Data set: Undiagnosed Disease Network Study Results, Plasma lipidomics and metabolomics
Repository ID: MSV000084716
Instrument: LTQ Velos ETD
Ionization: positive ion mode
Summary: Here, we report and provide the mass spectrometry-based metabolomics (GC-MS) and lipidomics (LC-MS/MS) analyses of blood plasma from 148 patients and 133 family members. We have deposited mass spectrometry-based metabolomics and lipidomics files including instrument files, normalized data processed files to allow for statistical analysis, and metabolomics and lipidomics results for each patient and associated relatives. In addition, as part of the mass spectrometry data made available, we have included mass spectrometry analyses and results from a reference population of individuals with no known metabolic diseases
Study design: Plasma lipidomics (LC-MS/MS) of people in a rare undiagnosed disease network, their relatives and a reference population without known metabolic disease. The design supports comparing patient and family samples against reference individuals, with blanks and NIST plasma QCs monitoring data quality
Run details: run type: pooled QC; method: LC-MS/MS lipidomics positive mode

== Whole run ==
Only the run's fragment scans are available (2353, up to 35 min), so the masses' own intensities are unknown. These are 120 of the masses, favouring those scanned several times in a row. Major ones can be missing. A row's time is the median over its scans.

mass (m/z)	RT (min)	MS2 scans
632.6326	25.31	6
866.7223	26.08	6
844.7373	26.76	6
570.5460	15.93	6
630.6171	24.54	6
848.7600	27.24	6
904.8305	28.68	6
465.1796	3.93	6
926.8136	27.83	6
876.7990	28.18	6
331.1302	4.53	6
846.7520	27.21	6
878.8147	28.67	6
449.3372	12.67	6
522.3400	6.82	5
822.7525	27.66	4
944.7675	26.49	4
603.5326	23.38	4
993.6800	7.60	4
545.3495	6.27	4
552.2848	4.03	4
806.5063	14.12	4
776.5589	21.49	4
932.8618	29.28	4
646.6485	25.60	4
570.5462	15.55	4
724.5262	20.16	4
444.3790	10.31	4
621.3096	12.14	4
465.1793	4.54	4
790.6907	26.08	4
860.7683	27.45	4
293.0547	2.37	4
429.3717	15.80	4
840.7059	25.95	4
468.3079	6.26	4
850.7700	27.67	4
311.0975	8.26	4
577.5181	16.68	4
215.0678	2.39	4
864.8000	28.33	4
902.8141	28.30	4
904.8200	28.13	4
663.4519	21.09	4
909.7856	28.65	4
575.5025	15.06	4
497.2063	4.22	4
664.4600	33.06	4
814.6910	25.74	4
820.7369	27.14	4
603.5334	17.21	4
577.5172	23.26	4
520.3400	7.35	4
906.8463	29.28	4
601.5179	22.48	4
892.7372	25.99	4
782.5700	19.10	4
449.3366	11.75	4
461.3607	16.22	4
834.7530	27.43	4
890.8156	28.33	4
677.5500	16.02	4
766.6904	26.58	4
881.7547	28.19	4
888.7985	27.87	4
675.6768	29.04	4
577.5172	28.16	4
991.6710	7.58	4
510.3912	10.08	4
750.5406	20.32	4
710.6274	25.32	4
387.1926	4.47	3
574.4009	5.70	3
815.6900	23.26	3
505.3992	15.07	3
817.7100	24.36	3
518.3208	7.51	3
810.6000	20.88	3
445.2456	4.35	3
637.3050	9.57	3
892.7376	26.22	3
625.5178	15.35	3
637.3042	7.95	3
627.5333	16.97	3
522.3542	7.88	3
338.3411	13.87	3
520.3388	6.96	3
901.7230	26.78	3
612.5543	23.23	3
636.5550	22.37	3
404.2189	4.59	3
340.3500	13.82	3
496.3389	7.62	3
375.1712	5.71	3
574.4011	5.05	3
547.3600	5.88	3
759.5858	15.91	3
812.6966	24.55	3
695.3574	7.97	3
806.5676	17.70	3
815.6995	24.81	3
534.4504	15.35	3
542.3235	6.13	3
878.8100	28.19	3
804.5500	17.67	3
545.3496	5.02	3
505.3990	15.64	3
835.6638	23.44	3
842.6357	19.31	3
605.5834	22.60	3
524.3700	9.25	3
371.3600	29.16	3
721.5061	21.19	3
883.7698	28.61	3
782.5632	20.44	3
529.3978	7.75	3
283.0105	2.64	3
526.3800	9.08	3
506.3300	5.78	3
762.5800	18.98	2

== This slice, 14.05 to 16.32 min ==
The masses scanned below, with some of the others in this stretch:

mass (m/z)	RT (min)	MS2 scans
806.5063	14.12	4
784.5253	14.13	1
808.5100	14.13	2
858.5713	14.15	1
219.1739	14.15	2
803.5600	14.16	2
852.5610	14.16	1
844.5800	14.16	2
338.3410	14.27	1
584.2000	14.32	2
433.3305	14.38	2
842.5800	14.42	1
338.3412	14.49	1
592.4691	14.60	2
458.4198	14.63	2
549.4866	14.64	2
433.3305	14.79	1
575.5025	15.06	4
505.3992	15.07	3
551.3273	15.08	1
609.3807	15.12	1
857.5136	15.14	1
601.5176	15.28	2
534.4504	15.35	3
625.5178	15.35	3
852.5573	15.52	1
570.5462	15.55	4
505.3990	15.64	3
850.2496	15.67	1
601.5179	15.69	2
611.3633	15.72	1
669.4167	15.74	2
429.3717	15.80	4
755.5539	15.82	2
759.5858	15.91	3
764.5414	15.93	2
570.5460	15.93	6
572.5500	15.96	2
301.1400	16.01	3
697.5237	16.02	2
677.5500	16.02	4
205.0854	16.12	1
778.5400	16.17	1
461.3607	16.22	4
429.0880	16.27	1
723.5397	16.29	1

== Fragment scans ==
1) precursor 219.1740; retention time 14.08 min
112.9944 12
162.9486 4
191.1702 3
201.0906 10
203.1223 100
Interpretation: Tentative composition C15H23O+. A better scan would help confirm this. Much of the strong signal is not assigned to this ion.

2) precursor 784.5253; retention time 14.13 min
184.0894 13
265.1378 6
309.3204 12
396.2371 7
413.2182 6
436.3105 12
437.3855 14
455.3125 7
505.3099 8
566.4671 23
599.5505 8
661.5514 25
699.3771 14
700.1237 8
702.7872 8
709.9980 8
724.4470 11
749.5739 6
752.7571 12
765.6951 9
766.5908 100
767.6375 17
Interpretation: Tentative composition C48H70N3O6+. Another ion of the same compound would help confirm this.

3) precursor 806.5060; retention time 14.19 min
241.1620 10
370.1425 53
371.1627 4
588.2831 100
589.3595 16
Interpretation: C48H69N3NaO6+; most likely C48H69N3O6 as [M+Na]+. No structure assigned. Estimated probability 0.75. Class: Benzene and substituted derivatives. A better scan would help confirm this.
Peak assignments: 589.3595 = C34H50N2NaO5+

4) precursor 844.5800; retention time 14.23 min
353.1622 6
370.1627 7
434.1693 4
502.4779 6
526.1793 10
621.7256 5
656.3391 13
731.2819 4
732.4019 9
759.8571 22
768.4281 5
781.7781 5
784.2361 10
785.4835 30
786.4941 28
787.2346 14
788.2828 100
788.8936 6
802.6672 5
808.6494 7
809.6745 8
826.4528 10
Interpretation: Tentative composition C49H83NO8P+. A better scan would help confirm this. Much of the strong signal is not assigned to this ion.

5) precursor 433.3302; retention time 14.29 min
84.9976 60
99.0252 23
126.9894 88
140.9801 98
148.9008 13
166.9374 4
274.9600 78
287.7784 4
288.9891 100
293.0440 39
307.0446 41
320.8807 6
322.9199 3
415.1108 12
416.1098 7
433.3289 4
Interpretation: Tentative composition C27H45O4+. A better scan would help confirm this. Much of the strong signal is not assigned to this ion.

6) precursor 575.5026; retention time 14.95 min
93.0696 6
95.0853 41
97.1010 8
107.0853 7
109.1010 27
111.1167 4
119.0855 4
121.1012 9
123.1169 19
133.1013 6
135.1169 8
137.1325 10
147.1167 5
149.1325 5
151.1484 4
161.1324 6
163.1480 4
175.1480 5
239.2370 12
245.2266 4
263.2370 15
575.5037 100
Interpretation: Composition C37H67O4+; not identified further. Estimated probability 0.99.
Peak assignments: 93.0696 = C7H9+; 95.0853 = C7H11+; 97.1010 = C7H13+; 107.0853 = C8H11+; 109.1010 = C8H13+; 111.1167 = C8H15+; 119.0855 = C9H11+; 121.1012 = C9H13+; 123.1169 = C9H15+; 133.1013 = C10H13+; 135.1169 = C10H15+; 137.1325 = C10H17+; 147.1167 = C11H15+; 149.1325 = C11H17+; 151.1484 = C11H19+; 161.1324 = C12H17+; 163.1480 = C12H19+; 175.1480 = C13H19+; 239.2370 = C16H31O+; 245.2266 = C18H29+; 263.2370 = C18H31O+; 575.5037 = C37H67O4+ precursor

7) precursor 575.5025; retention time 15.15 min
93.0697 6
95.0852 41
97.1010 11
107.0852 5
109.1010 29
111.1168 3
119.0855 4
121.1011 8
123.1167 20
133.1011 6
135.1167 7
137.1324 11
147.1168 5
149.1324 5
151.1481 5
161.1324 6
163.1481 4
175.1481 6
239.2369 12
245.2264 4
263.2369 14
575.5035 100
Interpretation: Composition C37H67O4+; not identified further. Estimated probability 0.99.
Peak assignments: 93.0697 = C7H9+; 95.0852 = C7H11+; 97.1010 = C7H13+; 107.0852 = C8H11+; 109.1010 = C8H13+; 111.1168 = C8H15+; 119.0855 = C9H11+; 121.1011 = C9H13+; 123.1167 = C9H15+; 133.1011 = C10H13+; 135.1167 = C10H15+; 137.1324 = C10H17+; 147.1168 = C11H15+; 149.1324 = C11H17+; 151.1481 = C11H19+; 161.1324 = C12H17+; 163.1481 = C12H19+; 175.1481 = C13H19+; 239.2369 = C16H31O+; 245.2264 = C18H29+; 263.2369 = C18H31O+; 575.5035 = C37H67O4+ precursor

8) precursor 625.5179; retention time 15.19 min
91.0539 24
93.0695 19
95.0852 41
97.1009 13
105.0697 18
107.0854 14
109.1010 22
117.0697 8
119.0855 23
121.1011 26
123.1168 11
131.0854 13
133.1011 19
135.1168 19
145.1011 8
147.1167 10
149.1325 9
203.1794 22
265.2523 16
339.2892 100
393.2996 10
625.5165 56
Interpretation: C41H69O4+; most likely C41H70O5 as [M+H-H2O]+. No structure assigned. Estimated probability 0.98. Class: Glycerolipids.
Peak assignments: 91.0539 = C7H7+; 93.0695 = C7H9+; 95.0852 = C7H11+; 97.1009 = C7H13+; 105.0697 = C8H9+; 107.0854 = C8H11+; 109.1010 = C8H13+; 117.0697 = C9H9+; 119.0855 = C9H11+; 121.1011 = C9H13+; 123.1168 = C9H15+; 131.0854 = C10H11+; 133.1011 = C10H13+; 135.1168 = C10H15+; 145.1011 = C11H13+; 147.1167 = C11H15+; 149.1325 = C11H17+; 203.1794 = C15H23+; 265.2523 = C18H33O+; 339.2892 = C21H39O3+; 393.2996 = C24H41O4+; 625.5165 = C41H69O4+ precursor

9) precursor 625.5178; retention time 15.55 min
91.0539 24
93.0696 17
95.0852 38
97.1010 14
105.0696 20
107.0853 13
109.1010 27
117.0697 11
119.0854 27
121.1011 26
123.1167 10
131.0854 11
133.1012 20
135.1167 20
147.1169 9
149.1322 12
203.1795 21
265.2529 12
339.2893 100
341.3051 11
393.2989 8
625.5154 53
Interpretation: C41H69O4+; most likely C41H70O5 as [M+H-H2O]+. No structure assigned. Estimated probability 0.98. Class: Glycerolipids.
Peak assignments: 91.0539 = C7H7+; 93.0696 = C7H9+; 95.0852 = C7H11+; 97.1010 = C7H13+; 105.0696 = C8H9+; 107.0853 = C8H11+; 109.1010 = C8H13+; 117.0697 = C9H9+; 119.0854 = C9H11+; 121.1011 = C9H13+; 123.1167 = C9H15+; 131.0854 = C10H11+; 133.1012 = C10H13+; 135.1167 = C10H15+; 147.1169 = C11H15+; 149.1322 = C11H17+; 203.1795 = C15H23+; 265.2529 = C18H33O+; 339.2893 = C21H39O3+; 341.3051 = C21H41O3+; 393.2989 = C24H41O4+; 625.5154 = C41H69O4+ precursor

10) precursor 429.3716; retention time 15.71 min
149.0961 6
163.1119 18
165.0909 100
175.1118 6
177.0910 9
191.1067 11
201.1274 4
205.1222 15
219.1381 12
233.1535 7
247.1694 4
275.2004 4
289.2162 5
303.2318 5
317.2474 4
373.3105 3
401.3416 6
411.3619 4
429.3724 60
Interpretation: Composition C29H49O2+; not identified further. Estimated probability 0.98.
Peak assignments: 149.0961 = C10H13O+; 163.1119 = C11H15O+; 165.0909 = C10H13O2+; 175.1118 = C12H15O+; 177.0910 = C11H13O2+; 191.1067 = C12H15O2+; 205.1222 = C13H17O2+; 219.1381 = C14H19O2+; 233.1535 = C15H21O2+; 247.1694 = C16H23O2+; 289.2162 = C19H29O2+; 303.2318 = C20H31O2+; 401.3416 = C27H45O2+ (C2H4 lost); 411.3619 = C29H47O+ (H2O lost); 429.3724 = C29H49O2+ precursor

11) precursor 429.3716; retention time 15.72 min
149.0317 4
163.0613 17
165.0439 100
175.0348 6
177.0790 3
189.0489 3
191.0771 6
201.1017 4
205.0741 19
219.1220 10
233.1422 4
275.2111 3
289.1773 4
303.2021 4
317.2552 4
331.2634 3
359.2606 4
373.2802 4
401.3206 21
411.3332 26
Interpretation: Composition C29H49O2+; not identified further. A better scan would help confirm this. Much of the strong signal is not assigned to this ion.

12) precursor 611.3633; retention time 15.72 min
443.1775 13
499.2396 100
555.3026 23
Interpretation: Tentative composition C40H52O3P+. Estimated probability 0.66.
Peak assignments: 443.1775 = C28H28O3P+; 499.2396 = C32H36O3P+; 555.3026 = C36H44O3P+ (C4H8 lost)
Ranked candidates for C40H51O3P [M+H]+: 10% CC(C)(C)c1ccc(OP(Oc2ccc(-c3ccccc3)cc2)Oc2ccc(C(C)(C)C)cc2C(C)(C)C)c(C(C)(C)C)c1 (in silico); 90% none of these

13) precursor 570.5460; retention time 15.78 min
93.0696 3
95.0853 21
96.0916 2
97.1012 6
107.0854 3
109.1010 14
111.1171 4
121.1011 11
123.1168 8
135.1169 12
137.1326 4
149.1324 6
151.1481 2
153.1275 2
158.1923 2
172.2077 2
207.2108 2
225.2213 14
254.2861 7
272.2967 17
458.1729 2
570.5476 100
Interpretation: Fragments with one fitting formula: 153.1275 C10H17O+, 151.1481 C11H19+, 149.1324 C11H17+, 137.1326 C10H17+, 135.1169 C10H15+, 123.1168 C9H15+, 121.1011 C9H13+, 111.1171 C8H15+, 109.1010 C8H13+, 107.0854 C8H11+, 97.1012 C7H13+, 95.0853 C7H11+, 93.0696 C7H9+.

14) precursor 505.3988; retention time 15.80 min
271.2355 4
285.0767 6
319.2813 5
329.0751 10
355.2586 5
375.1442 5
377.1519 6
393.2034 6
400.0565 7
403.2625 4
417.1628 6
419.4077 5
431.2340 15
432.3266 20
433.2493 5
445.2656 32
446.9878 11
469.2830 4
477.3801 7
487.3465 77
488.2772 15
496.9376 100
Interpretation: Tentative composition C30H53N2O4+. A better scan would help confirm this. Much of the strong signal is not assigned to this ion.

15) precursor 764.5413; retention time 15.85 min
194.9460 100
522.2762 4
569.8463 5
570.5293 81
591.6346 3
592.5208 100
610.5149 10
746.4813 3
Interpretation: Tentative composition C40H79NO10P+. A better scan would help confirm this. Estimated probability 0.71.
Peak assignments: 610.5149 = C33H73NO6P+

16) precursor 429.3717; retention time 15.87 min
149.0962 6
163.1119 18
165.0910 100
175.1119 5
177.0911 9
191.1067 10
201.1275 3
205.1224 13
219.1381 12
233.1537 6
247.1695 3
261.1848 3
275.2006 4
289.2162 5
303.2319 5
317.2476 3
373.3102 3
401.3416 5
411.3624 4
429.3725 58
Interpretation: Composition C29H49O2+; not identified further. Estimated probability 0.98. Class: Prenol lipids.
Peak assignments: 149.0962 = C10H13O+; 163.1119 = C11H15O+; 165.0910 = C10H13O2+; 175.1119 = C12H15O+; 177.0911 = C11H13O2+; 191.1067 = C12H15O2+; 205.1224 = C13H17O2+; 219.1381 = C14H19O2+; 233.1537 = C15H21O2+; 275.2006 = C18H27O2+; 289.2162 = C19H29O2+; 303.2319 = C20H31O2+; 401.3416 = C27H45O2+ (C2H4 lost); 429.3725 = C29H49O2+ precursor

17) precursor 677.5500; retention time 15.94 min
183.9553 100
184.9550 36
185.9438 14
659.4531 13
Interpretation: Reads as inorganic or metal-containing ion. A better scan would help confirm this. Estimated probability 0.78.

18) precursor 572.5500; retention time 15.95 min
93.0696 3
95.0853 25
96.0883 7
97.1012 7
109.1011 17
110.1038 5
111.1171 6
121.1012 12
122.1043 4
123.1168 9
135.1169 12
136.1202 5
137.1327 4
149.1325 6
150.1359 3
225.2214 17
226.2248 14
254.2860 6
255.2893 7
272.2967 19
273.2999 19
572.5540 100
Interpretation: Fragments with one fitting formula: 149.1325 C11H17+, 137.1327 C10H17+, 135.1169 C10H15+, 123.1168 C9H15+, 121.1012 C9H13+, 111.1171 C8H15+, 109.1011 C8H13+, 97.1012 C7H13+, 95.0853 C7H11+, 93.0696 C7H9+.

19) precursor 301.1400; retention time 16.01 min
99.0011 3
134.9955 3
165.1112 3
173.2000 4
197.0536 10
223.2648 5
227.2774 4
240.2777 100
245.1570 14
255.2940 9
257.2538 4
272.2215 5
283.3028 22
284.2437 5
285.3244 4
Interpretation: Composition C16H22NaO4+; not identified further. Another ion of the same compound would help confirm this.

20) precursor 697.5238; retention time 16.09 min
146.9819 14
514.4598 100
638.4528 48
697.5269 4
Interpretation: Lipid SM 32:1;O2 (C37H75N2O6P, [M+Na]+); chains and positions are not fixed. Estimated probability 0.97.
Peak assignments: 146.9819 = C2H5NaO4P+; 638.4528 = C34H66NNaO6P+ (C3H9N lost); 697.5269 = C37H75N2NaO6P+ precursor

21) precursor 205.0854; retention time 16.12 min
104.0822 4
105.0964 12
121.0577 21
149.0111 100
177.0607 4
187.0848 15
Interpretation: Tentative composition C12H13O3+. A better scan would help confirm this. Much of the strong signal is not assigned to this ion.

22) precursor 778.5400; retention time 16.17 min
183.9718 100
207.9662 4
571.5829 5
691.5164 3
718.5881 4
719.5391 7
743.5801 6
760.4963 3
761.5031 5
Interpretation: Tentative composition C44H77NO8P+. A better scan would help confirm this. Much of the strong signal is not assigned to this ion.

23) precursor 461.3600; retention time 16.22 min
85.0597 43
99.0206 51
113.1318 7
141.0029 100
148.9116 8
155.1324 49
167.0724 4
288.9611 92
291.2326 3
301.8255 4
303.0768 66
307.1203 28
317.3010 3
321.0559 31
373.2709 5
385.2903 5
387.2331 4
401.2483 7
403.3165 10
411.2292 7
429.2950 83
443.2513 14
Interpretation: Tentative composition C29H49O4+. A better scan would help confirm this. Much of the strong signal is not assigned to this ion.

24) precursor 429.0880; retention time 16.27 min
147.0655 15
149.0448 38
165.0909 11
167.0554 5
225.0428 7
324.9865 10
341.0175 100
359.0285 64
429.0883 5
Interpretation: Reads as siloxane background ion. Estimated probability 0.95.

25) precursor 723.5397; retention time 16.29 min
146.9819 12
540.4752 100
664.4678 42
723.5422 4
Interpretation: A weak lead: SM 34:2;O2, C39H77N2O6P, [M+Na]+. Estimated probability 0.55.
Peak assignments: 146.9819 = C2H5NaO4P+; 664.4678 = C36H68NNaO6P+ (C3H9N lost); 723.5422 = C39H77N2NaO6P+ precursor

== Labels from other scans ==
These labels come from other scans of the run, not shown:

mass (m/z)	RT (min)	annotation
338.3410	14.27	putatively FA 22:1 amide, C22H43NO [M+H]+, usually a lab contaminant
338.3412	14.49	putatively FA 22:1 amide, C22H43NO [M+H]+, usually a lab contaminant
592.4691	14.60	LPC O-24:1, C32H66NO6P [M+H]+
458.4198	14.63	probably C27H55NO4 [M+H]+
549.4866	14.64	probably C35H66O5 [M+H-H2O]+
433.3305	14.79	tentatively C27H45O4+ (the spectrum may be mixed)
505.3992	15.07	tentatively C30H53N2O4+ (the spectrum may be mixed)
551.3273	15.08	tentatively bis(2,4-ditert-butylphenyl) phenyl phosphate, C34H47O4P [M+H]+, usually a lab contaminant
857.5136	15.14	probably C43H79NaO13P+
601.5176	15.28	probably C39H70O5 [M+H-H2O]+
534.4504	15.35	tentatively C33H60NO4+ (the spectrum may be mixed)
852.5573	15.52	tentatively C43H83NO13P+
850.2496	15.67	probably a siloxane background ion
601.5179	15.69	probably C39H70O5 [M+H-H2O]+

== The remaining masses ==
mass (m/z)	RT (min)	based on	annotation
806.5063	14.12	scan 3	probably C48H69N3O6 [M+Na]+
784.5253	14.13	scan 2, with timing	probably [M+H]+ of the molecule that gives 806.5063 (C48H69N3O6)
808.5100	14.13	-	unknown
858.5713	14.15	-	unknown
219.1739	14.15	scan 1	tentatively C15H23O+ (the spectrum may be mixed)
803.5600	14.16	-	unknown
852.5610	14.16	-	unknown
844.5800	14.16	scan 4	tentatively C49H83NO8P+ (the spectrum may be mixed)
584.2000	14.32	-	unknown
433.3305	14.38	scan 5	tentatively C27H45O4+ (the spectrum may be mixed)
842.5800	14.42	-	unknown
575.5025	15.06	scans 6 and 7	C37H67O4+
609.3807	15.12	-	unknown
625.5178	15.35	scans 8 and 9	probably C41H70O5 [M+H-H2O]+
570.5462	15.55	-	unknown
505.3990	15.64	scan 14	tentatively C30H53N2O4+ (the spectrum may be mixed)
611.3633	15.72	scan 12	tentatively C40H52O3P+
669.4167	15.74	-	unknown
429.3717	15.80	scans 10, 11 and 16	C29H49O2+
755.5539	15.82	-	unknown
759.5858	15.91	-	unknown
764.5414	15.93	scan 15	tentatively C40H79NO10P+
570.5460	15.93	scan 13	unknown
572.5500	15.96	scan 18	unknown
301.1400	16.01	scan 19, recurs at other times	probably C16H22NaO4+ (perhaps background, or a peak's tail)
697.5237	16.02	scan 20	SM 32:1;O2, C37H75N2O6P [M+Na]+
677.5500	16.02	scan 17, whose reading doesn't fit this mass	unknown
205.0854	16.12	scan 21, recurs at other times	tentatively C12H13O3+ (the spectrum may be mixed) (perhaps background, or a peak's tail)
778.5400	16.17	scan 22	tentatively C44H77NO8P+ (the spectrum may be mixed)
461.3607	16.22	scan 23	tentatively C29H49O4+ (the spectrum may be mixed)
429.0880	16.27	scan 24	probably a siloxane background ion
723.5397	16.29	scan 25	tentatively SM 34:2;O2, C39H77N2O6P [M+Na]+

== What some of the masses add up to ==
- At 14.12 min, 2 masses probably come from one molecule, C48H69N3O6: 806.5063 [M+Na]+ and 784.5253 [M+H]+.